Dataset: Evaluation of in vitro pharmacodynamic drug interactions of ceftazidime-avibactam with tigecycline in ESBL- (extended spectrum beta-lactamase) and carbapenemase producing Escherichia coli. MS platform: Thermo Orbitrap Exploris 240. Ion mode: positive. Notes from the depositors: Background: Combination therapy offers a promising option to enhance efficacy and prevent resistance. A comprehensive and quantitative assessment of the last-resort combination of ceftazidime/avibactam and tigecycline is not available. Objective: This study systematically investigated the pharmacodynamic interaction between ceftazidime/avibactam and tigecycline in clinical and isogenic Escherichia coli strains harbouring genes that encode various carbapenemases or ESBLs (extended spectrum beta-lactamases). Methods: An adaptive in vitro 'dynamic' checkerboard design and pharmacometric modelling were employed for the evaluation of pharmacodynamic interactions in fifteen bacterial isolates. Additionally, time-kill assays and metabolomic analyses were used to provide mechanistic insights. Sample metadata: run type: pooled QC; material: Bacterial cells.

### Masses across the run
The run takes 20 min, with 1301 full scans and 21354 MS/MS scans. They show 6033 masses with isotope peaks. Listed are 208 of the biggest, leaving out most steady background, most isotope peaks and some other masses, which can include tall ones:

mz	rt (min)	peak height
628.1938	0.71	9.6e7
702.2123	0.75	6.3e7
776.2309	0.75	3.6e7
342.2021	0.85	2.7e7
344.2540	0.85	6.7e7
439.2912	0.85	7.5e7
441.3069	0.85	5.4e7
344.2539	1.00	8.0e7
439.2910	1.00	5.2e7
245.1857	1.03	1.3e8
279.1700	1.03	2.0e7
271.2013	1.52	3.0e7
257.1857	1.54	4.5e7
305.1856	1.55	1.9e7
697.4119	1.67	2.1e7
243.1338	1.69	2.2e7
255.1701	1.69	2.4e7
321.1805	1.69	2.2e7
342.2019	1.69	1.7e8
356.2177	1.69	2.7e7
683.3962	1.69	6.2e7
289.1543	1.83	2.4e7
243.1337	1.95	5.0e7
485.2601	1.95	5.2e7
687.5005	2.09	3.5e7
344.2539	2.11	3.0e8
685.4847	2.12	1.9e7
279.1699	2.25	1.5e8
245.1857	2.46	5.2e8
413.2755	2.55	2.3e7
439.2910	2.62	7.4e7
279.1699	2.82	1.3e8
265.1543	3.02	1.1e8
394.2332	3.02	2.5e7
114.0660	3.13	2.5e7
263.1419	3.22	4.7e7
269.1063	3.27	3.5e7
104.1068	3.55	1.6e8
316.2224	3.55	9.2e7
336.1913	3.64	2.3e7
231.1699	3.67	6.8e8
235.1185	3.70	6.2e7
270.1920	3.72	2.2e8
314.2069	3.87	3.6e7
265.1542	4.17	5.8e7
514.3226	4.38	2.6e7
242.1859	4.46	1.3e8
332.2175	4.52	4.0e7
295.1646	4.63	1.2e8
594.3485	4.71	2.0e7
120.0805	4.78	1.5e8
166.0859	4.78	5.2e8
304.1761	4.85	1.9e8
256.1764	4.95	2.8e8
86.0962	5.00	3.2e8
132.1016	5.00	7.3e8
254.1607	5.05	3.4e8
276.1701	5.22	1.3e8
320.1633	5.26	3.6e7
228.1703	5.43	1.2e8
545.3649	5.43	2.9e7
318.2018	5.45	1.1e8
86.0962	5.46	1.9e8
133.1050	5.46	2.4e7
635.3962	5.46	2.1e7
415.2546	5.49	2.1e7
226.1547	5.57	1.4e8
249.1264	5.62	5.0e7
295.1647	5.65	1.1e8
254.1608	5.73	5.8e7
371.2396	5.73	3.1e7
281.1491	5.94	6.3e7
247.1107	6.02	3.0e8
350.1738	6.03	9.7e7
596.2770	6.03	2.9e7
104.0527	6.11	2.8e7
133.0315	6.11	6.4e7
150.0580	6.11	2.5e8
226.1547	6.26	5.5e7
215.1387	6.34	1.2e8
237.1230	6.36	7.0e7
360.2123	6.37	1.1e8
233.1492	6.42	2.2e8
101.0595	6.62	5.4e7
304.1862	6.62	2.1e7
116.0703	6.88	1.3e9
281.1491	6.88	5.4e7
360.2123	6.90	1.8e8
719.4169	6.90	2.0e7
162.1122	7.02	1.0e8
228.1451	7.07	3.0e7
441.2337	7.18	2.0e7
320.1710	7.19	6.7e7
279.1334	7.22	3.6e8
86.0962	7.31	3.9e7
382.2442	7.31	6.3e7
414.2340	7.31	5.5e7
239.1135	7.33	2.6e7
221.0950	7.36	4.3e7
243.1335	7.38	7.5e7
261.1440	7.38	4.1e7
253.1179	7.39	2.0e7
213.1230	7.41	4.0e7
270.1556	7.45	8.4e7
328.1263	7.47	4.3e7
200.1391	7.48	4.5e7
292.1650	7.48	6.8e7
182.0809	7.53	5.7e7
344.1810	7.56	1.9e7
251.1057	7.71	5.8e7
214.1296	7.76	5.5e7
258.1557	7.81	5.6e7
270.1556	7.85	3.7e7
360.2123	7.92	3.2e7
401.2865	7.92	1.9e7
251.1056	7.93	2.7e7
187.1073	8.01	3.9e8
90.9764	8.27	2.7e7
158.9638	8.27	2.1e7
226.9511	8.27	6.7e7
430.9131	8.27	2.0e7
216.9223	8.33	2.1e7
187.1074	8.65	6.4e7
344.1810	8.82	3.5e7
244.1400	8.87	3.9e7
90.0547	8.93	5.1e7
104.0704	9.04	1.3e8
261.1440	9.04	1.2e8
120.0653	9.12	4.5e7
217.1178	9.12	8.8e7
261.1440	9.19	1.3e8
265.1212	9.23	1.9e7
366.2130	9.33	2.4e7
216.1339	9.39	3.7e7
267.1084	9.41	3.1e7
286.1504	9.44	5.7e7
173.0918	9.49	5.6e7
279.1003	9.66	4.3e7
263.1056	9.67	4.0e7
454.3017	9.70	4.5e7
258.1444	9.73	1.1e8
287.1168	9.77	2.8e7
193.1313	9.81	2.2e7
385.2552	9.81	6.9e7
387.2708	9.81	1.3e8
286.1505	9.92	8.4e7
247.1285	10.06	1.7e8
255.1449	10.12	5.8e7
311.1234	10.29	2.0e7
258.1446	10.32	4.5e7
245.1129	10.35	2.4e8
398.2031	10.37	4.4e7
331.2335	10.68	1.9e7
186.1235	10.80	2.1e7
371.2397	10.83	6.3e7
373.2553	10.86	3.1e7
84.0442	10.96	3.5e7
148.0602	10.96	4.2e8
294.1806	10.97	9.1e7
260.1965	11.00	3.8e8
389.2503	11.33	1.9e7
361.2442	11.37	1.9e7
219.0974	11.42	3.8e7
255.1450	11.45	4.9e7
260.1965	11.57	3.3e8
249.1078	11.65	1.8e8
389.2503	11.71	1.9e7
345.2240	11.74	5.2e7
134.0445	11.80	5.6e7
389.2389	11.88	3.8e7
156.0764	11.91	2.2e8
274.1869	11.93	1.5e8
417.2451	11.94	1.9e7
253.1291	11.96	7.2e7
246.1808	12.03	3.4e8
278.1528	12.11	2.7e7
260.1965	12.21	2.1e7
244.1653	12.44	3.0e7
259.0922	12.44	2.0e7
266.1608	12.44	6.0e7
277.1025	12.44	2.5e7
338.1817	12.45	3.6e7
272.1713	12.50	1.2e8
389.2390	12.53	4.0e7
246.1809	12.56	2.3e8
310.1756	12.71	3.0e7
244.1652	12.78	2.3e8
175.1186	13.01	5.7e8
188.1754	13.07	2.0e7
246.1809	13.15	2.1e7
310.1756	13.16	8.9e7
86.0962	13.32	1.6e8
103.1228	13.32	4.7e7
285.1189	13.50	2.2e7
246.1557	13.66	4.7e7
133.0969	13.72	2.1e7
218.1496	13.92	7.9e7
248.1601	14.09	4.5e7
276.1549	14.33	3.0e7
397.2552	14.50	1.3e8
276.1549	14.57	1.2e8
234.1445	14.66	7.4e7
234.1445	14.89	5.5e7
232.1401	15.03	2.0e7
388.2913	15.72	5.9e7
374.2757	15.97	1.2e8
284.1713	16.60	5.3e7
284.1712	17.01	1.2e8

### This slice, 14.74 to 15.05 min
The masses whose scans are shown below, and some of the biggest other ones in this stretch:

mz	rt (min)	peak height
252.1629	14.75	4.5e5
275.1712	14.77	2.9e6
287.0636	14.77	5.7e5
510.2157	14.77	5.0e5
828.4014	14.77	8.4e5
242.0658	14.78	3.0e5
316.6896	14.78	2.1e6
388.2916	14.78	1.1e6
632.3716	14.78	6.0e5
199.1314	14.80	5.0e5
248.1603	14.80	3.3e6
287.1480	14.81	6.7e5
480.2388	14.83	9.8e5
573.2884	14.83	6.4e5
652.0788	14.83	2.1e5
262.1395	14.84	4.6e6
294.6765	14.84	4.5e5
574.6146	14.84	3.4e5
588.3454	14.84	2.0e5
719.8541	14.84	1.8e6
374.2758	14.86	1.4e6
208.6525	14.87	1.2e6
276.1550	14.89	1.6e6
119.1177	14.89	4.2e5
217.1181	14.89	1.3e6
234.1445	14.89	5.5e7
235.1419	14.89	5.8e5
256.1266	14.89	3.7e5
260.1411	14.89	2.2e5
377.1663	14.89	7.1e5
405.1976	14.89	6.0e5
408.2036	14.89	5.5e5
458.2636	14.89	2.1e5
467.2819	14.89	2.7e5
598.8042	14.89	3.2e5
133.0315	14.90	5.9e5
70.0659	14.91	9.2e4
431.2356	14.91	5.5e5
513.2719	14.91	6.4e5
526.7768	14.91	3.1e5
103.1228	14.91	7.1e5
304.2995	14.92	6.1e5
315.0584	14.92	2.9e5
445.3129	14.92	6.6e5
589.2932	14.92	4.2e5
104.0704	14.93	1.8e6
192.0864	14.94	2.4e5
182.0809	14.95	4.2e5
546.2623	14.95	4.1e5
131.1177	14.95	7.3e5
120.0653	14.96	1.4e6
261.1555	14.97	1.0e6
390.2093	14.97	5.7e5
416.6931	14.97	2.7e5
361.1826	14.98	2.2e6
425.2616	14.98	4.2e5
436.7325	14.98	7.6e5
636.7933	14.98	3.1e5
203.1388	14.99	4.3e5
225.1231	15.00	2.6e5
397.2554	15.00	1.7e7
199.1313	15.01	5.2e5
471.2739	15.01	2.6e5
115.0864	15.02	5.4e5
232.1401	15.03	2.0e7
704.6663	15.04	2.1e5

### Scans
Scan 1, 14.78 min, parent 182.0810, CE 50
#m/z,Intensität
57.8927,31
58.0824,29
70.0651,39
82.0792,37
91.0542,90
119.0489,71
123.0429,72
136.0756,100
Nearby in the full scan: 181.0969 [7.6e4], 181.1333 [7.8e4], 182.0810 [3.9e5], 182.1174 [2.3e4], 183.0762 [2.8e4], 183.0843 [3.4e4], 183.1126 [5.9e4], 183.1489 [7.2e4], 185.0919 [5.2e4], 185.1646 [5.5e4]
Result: Peaks explained: 136.0756 C8H10NO+, 119.0489 C8H7O+, 91.0542 C7H7+, 70.0651 C4H8N+. Likely Tyrosine, NC(Cc1ccc(O)cc1)C(=O)O (C9H11NO3, [M+H]+). Class: Carboxylic acids and derivatives.
Chance of each structure for C9H11NO3 [M+H]+: Tyrosine, NC(Cc1ccc(O)cc1)C(=O)O 88%; not listed 12%

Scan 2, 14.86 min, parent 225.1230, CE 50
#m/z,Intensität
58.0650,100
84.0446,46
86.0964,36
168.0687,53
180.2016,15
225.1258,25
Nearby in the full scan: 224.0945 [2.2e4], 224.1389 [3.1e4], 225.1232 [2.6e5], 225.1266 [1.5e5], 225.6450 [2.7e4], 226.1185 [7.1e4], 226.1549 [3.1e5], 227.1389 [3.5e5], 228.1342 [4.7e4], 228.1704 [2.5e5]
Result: Ion formula C11H17N2O3+; adduct and structure open. A better scan would help confirm this.

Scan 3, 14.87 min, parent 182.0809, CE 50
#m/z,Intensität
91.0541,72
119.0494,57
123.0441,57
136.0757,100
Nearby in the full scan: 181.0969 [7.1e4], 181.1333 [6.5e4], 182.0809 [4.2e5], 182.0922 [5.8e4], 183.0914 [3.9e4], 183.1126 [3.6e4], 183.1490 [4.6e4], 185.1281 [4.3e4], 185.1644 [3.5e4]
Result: Tentatively Tyrosine, NC(Cc1ccc(O)cc1)C(=O)O or a related isomer (C9H11NO3, [M+H]+). Class: Carboxylic acids and derivatives.
Chance of each structure for C9H11NO3 [M+H]+: Tyrosine, NC(Cc1ccc(O)cc1)C(=O)O 43%; o-Tyrosine, NC(Cc1ccccc1O)C(=O)O 4%; 3-Hydroxyphenylalanine, NC(Cc1cccc(O)c1)C(=O)O 4%; not listed 49%

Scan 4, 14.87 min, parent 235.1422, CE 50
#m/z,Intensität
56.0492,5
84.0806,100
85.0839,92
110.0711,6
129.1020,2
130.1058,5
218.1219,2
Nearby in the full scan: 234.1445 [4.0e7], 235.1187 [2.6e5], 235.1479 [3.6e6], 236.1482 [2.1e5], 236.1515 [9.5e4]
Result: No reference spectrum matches. No formula scored well. Fragments with one fitting formula: 84.0806 C5H10N+. The spectrum may be mixed.

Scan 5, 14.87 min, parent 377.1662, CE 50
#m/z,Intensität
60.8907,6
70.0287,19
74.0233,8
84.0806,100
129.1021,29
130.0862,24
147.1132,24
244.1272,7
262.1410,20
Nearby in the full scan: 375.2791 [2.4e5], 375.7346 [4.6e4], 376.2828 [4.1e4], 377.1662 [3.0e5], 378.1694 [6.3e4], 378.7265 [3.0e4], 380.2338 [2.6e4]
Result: Peaks explained: 147.1132 C6H15N2O2+, 130.0862 C6H12NO2+, 129.1021 C6H13N2O+, 84.0806 C5H10N+. Tentatively Lys-Asp-Asp, NCCCCC(N)C(=O)NC(CC(=O)O)C(=O)NC(CC(=O)O)C(=O)O or a related isomer (C14H24N4O8, [M+H]+).

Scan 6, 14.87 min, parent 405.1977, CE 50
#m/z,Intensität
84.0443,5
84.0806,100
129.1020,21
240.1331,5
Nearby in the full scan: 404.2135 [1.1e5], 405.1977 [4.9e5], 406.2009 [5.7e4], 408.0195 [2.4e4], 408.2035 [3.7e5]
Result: Tentatively Lys-Glu-Glu, NCCCCC(N)C(=O)NC(CCC(=O)O)C(=O)NC(CCC(=O)O)C(=O)O or a related isomer (C16H28N4O8, [M+H]+).
Chance of each structure for C16H28N4O8 [M+H]+: Lys-Glu-Glu, NCCCCC(N)C(=O)NC(CCC(=O)O)C(=O)NC(CCC(=O)O)C(=O)O 18%; Glu-Lys-Glu, NCCCCC(NC(=O)C(N)CCC(=O)O)C(=O)NC(CCC(=O)O)C(=O)O 6%; not listed 76%

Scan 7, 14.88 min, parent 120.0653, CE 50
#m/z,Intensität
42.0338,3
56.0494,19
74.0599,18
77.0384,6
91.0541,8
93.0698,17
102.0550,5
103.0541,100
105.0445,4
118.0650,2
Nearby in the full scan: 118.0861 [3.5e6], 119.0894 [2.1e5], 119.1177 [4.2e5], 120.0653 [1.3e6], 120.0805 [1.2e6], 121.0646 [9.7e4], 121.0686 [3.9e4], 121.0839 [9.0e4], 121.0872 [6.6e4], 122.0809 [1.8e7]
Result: Peaks explained: 102.0550 C4H8NO2+, 74.0599 C3H8NO+, 56.0494 C3H6N+. Ion formula C4H10NO3+; adduct and structure open.

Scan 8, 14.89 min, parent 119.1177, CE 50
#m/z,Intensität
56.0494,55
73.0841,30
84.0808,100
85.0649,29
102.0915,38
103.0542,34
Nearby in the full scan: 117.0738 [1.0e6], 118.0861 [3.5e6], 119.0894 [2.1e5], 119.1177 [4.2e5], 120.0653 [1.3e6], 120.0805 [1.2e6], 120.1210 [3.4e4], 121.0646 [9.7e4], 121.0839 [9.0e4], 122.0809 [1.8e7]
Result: Peaks explained: 102.0915 C5H12NO+, 84.0808 C5H10N+, 56.0494 C3H6N+. C5H15N2O+; most likely C5H14N2O as [M+H]+. No structure assigned.
Chance of each structure for C5H14N2O [M+H]+: 3-Hydroxycadaverine, NCCC(O)CCN 10%; 1,4-diaminopentan-3-ol, CC(N)C(O)CCN 4%; not listed 86%

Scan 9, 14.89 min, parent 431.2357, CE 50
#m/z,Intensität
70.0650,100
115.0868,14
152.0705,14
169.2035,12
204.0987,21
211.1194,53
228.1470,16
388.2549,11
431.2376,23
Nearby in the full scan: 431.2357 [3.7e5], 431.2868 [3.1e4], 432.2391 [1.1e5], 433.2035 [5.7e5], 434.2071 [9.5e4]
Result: C16H31N8O6+; most likely C16H30N8O6 as [M+H]+. No structure assigned. Class: Polypeptides. A better scan would help confirm this.

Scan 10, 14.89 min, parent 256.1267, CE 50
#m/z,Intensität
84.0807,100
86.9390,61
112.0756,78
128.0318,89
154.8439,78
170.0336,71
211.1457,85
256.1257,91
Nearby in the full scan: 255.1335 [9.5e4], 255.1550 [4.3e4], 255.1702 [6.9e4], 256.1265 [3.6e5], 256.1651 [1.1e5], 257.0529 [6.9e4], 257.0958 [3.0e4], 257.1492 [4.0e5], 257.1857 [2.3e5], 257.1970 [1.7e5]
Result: Ion formula C9H19N3NaO4+; adduct and structure open. Another ion of the same compound would help confirm this.

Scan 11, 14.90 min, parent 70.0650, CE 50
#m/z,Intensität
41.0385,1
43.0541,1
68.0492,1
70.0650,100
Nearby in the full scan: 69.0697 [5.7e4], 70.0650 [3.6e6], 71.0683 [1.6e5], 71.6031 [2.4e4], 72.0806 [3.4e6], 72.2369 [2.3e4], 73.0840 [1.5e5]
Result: Ion formula C4H8N+; adduct and structure open. May be an in-source fragment.

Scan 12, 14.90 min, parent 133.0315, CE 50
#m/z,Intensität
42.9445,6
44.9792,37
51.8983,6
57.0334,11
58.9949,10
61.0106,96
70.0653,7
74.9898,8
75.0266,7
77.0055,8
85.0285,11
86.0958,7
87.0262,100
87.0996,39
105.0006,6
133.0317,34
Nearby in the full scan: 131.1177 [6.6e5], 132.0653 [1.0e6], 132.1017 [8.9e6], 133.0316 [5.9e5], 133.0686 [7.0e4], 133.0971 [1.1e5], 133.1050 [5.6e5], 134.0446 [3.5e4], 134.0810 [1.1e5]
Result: C5H9O2S+; most likely C5H8O2S as [M+H]+. No structure assigned. The spectrum may be mixed.
Chance of each structure for C5H8O2S [M+H]+: 3-methylsulfanyloxolan-2-one, CSC1CCOC1=O 19%; not listed 81%

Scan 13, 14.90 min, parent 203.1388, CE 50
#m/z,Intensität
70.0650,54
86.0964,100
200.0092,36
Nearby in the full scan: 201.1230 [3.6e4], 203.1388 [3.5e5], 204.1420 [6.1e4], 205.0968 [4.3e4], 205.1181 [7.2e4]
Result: C9H19N2O3+; most likely C9H18N2O3 as [M+H]+. No structure assigned. Class: Carboxylic acids and derivatives.
Chance of each structure for C9H18N2O3 [M+H]+: Leu-ala, CC(C)CC(N)C(=O)NC(C)C(=O)O 15%; Ala-Ile, CCC(C)C(NC(=O)C(C)N)C(=O)O 5%; H-ile-ala-oh, CCC(C)C(N)C(=O)NC(C)C(=O)O 5%; Ala-Leu, CC(C)CC(NC(=O)C(C)N)C(=O)O 4%; not listed 71%

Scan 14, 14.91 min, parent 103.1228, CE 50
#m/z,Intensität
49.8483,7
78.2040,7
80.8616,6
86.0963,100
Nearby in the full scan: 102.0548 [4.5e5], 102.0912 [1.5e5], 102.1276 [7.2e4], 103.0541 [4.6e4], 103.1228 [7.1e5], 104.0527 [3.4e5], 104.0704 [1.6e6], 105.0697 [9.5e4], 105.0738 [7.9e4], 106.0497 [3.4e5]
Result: C5H15N2+; most likely C5H14N2 as [M+H]+. No structure assigned. Class: Organonitrogen compounds. A better scan would help confirm this.
Chance of each structure for C5H14N2 [M+H]+: Cadaverine, NCCCCCN 14%; Dimethylaminopropylamine, CN(C)CCCN 6%; N-Isopropylethylenediamine, CC(C)NCCN 4%; N'-methyl-N'-propan-2-ylmethanediamine, CC(C)N(C)CN 3%; not listed 73%

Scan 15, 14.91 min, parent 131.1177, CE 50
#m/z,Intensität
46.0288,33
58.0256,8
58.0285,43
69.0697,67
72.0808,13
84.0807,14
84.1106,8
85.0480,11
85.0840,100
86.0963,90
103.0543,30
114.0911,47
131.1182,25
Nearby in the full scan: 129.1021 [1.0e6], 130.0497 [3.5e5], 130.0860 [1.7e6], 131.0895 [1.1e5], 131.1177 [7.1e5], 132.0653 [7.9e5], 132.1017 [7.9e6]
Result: Peaks explained: 86.0963 C5H12N+, 69.0697 C5H9+. C6H15N2O+; most likely C6H14N2O as [M+H]+. No structure assigned. Class: Carboxylic acids and derivatives.
Chance of each structure for C6H14N2O [M+H]+: N-(5-aminopentyl)formamide, NCCCCCNC=O 45%; not listed 55%

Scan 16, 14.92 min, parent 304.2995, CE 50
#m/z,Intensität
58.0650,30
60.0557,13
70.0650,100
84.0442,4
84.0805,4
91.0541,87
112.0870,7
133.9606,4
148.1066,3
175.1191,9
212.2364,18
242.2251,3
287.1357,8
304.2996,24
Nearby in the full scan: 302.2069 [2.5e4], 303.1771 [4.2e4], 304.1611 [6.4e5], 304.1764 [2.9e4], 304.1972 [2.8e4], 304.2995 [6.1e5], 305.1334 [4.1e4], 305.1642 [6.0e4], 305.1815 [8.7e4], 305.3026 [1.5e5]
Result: Tentatively Benzododecinium, CCCCCCCCCCCC[N+](C)(C)Cc1ccccc1 or a related isomer (C21H38N, [M]+). The call may need more than this one scan. The spectrum may be mixed.

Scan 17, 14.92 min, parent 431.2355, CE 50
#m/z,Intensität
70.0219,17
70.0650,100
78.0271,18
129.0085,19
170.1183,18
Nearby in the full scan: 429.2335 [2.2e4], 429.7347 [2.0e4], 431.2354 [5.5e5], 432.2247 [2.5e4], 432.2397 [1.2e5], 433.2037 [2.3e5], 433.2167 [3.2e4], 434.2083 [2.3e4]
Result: C16H31N8O6+; most likely C16H30N8O6 as [M+H]+. No structure assigned. Class: Polypeptides. A better scan would help confirm this.

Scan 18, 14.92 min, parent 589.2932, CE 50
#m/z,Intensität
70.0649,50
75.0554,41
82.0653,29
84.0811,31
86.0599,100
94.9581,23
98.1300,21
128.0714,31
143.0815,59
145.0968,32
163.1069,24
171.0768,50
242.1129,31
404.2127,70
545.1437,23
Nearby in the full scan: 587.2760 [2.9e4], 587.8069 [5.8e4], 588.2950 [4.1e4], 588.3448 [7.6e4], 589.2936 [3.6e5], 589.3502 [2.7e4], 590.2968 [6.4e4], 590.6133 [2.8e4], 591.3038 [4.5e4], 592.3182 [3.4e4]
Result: Best ion formula, uncertain: C23H41N8O10+.

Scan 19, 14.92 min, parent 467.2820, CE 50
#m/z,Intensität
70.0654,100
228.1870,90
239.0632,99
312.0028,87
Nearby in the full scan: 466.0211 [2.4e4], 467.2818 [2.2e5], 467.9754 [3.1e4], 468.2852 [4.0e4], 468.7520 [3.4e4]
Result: Best ion formula, uncertain: C18H39N6O8+. Another ion of the same compound would help confirm this.

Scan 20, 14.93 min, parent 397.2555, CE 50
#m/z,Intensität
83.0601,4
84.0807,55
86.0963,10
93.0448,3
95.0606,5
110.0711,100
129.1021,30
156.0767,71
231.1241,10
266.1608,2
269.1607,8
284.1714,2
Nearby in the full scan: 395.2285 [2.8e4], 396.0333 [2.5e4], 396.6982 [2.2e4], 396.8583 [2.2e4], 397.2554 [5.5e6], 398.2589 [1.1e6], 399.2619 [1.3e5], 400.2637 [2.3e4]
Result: Peaks explained: 156.0767 C6H10N3O2+, 110.0711 C5H8N3+. Tentatively CC(C)CC(NC(=O)C(Cc1cnc[nH]1)NC(=O)C(N)CCCCN)C(=O)O or a related isomer (C18H32N6O4, [M+H]+). Class: Polypeptides.

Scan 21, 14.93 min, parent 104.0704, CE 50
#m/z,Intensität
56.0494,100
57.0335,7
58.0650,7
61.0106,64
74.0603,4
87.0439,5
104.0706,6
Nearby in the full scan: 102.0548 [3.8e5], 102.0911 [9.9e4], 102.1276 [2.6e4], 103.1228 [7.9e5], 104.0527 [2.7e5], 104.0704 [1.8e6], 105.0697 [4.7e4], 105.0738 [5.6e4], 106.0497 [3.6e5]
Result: Fragments: 58.0650 C3H8N+, 57.0335 C3H5O+, 56.0494 C3H6N+. C4H10NO2+; most likely C4H9NO2 as [M+H]+. No structure assigned.
Chance of each structure for C4H9NO2 [M+H]+: (3-aminooxetan-3-yl)methanol, NC1(CO)COC1 11%; not listed 89%

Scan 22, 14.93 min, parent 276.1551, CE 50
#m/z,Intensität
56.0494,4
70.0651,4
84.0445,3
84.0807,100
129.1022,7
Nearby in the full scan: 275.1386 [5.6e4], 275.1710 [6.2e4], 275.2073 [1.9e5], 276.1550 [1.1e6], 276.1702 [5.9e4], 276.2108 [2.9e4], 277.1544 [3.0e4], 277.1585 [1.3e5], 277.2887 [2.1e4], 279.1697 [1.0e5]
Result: Assigned product ions: 129.1022 C6H13N2O+, 84.0807 C5H10N+, 70.0651 C4H8N+. Tentatively lysylglutamic acid, NCCCCC(N)C(=O)NC(CCC(=O)O)C(=O)O or a related isomer (C11H21N3O5, [M+H]+). Class: Carboxylic acids and derivatives.

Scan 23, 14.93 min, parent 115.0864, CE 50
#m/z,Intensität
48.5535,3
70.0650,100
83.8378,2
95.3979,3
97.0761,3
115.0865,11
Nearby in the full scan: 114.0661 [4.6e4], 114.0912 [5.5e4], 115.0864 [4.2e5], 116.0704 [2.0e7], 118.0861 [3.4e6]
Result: Ion formula C5H11N2O+; adduct and structure open. Class: Carboxylic acids and derivatives.
Chance of each structure: 3-aminopiperidin-2-one, NC1CCCNC1=O as [M+H]+ 27%; Ornithine, NCCCC(N)C(=O)O as [M+H-H2O]+ 27%; prolinamide, NC(=O)C1CCCN1 as [M+H]+ 7%; not listed 39%

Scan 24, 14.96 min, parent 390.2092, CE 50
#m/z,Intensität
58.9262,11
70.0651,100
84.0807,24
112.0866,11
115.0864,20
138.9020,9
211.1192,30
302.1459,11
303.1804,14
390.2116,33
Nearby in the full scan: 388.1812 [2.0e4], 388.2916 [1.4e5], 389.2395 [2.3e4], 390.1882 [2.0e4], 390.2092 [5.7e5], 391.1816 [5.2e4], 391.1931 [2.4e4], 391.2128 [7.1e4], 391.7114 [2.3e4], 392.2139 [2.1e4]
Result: Peaks explained: 302.1459 C11H20N5O5+, 211.1192 C9H15N4O2+, 115.0864 C5H11N2O+, 112.0866 C5H10N3+, 84.0807 C5H10N+, 70.0651 C4H8N+. C14H28N7O6+; most likely C14H27N7O6 as [M+H]+. No structure assigned.

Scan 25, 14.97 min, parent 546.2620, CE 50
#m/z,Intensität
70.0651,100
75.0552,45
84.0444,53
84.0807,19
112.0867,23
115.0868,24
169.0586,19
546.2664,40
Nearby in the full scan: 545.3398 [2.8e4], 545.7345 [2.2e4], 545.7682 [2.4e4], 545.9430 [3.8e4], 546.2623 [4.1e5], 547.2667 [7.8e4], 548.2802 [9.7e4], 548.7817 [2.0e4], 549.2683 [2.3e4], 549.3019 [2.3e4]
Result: Best ion formula, uncertain: C20H36N9O9+.

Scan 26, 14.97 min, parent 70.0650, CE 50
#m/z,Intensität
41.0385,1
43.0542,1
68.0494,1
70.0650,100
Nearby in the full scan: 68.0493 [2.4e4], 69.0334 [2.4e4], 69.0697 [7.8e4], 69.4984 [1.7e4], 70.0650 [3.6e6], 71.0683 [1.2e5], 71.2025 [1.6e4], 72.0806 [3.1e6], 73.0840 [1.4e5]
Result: Comes out with scan 19, whose fragments include this mass, so it may be a piece broken off in the ion source. Without that clue: Fragment formulas: 43.0542 C3H7+, 41.0385 C3H5+. Ion formula C4H8N+; adduct and structure open.

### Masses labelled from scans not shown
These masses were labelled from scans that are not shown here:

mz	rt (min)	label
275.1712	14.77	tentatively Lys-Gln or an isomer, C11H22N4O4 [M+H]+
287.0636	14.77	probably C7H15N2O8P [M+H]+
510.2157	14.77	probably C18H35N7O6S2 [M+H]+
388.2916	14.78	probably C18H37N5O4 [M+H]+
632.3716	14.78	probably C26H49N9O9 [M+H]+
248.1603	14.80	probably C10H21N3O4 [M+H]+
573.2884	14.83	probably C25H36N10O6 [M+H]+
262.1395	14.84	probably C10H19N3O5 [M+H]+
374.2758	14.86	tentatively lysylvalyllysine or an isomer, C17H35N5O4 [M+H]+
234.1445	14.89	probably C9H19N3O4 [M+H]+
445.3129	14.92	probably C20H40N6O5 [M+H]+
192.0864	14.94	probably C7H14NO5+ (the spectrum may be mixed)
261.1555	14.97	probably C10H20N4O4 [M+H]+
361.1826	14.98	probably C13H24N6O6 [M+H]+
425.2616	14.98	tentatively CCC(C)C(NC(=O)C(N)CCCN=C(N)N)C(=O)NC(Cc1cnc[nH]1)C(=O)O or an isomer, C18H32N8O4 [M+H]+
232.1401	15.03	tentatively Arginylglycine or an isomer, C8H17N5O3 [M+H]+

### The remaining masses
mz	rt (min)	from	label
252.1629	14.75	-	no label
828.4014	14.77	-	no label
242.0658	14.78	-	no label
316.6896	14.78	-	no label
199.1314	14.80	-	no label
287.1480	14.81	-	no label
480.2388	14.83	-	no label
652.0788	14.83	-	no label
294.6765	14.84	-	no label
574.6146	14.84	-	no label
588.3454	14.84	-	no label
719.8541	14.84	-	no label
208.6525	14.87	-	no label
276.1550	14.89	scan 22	tentatively lysylglutamic acid or an isomer, C11H21N3O5 [M+H]+
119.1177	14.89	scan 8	probably C5H14N2O [M+H]+
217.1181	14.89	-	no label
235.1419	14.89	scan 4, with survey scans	probably an isotope peak of 234.1445
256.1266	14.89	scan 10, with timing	probably [M+Na]+ of the molecule that gives 234.1445 (C9H19N3O4)
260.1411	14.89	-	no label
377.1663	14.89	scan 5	tentatively Lys-Asp-Asp or an isomer, C14H24N4O8 [M+H]+
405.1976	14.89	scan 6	tentatively Lys-Glu-Glu or an isomer, C16H28N4O8 [M+H]+
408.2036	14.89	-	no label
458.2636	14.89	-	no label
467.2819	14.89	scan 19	tentatively C18H39N6O8+
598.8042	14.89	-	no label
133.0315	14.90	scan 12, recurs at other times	probably C5H8O2S [M+H]+ (the spectrum may be mixed) (perhaps background, or a peak's tail)
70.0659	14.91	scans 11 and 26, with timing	C4H8N+, probably an in-source fragment of the molecule that gives 467.2819 (tentatively C18H39N6O8+)
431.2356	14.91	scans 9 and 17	probably C16H30N8O6 [M+H]+
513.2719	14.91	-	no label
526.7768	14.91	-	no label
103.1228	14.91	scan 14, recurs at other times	probably C5H14N2 [M+H]+ (perhaps background, or a peak's tail)
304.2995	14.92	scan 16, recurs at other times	tentatively Benzododecinium or an isomer, C21H38N [M]+ (the spectrum may be mixed), usually a lab contaminant (perhaps background, or a peak's tail)
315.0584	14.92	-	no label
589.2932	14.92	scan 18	tentatively C23H41N8O10+
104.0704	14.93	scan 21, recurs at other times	probably C4H9NO2 [M+H]+ (perhaps background, or a peak's tail)
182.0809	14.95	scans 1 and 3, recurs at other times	likely Tyrosine, C9H11NO3 [M+H]+ (perhaps background, or a peak's tail)
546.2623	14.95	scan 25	tentatively C20H36N9O9+
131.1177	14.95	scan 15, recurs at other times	probably C6H14N2O [M+H]+ (perhaps background, or a peak's tail)
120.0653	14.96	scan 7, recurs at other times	probably C4H10NO3+ (perhaps background, or a peak's tail)
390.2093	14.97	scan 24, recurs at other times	probably C14H27N7O6 [M+H]+ (perhaps background, or a peak's tail)
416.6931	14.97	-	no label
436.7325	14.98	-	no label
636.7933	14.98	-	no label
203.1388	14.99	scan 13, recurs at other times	probably C9H18N2O3 [M+H]+ (perhaps background, or a peak's tail)
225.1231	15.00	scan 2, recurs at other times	probably C11H17N2O3+ (perhaps background, or a peak's tail)
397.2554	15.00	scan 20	tentatively CC(C)CC(NC(=O)C(Cc1cnc[nH]1)NC(=O)C(N)CCCCN)C(=O)O or an isomer, C18H32N6O4 [M+H]+
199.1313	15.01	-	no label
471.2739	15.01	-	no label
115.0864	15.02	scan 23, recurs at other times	C5H11N2O+ (perhaps background, or a peak's tail)
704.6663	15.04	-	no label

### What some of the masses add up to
- At 14.89 min, 2 masses probably come from one molecule, C9H19N3O4: 234.1445 [M+H]+ and 256.1266 [M+Na]+.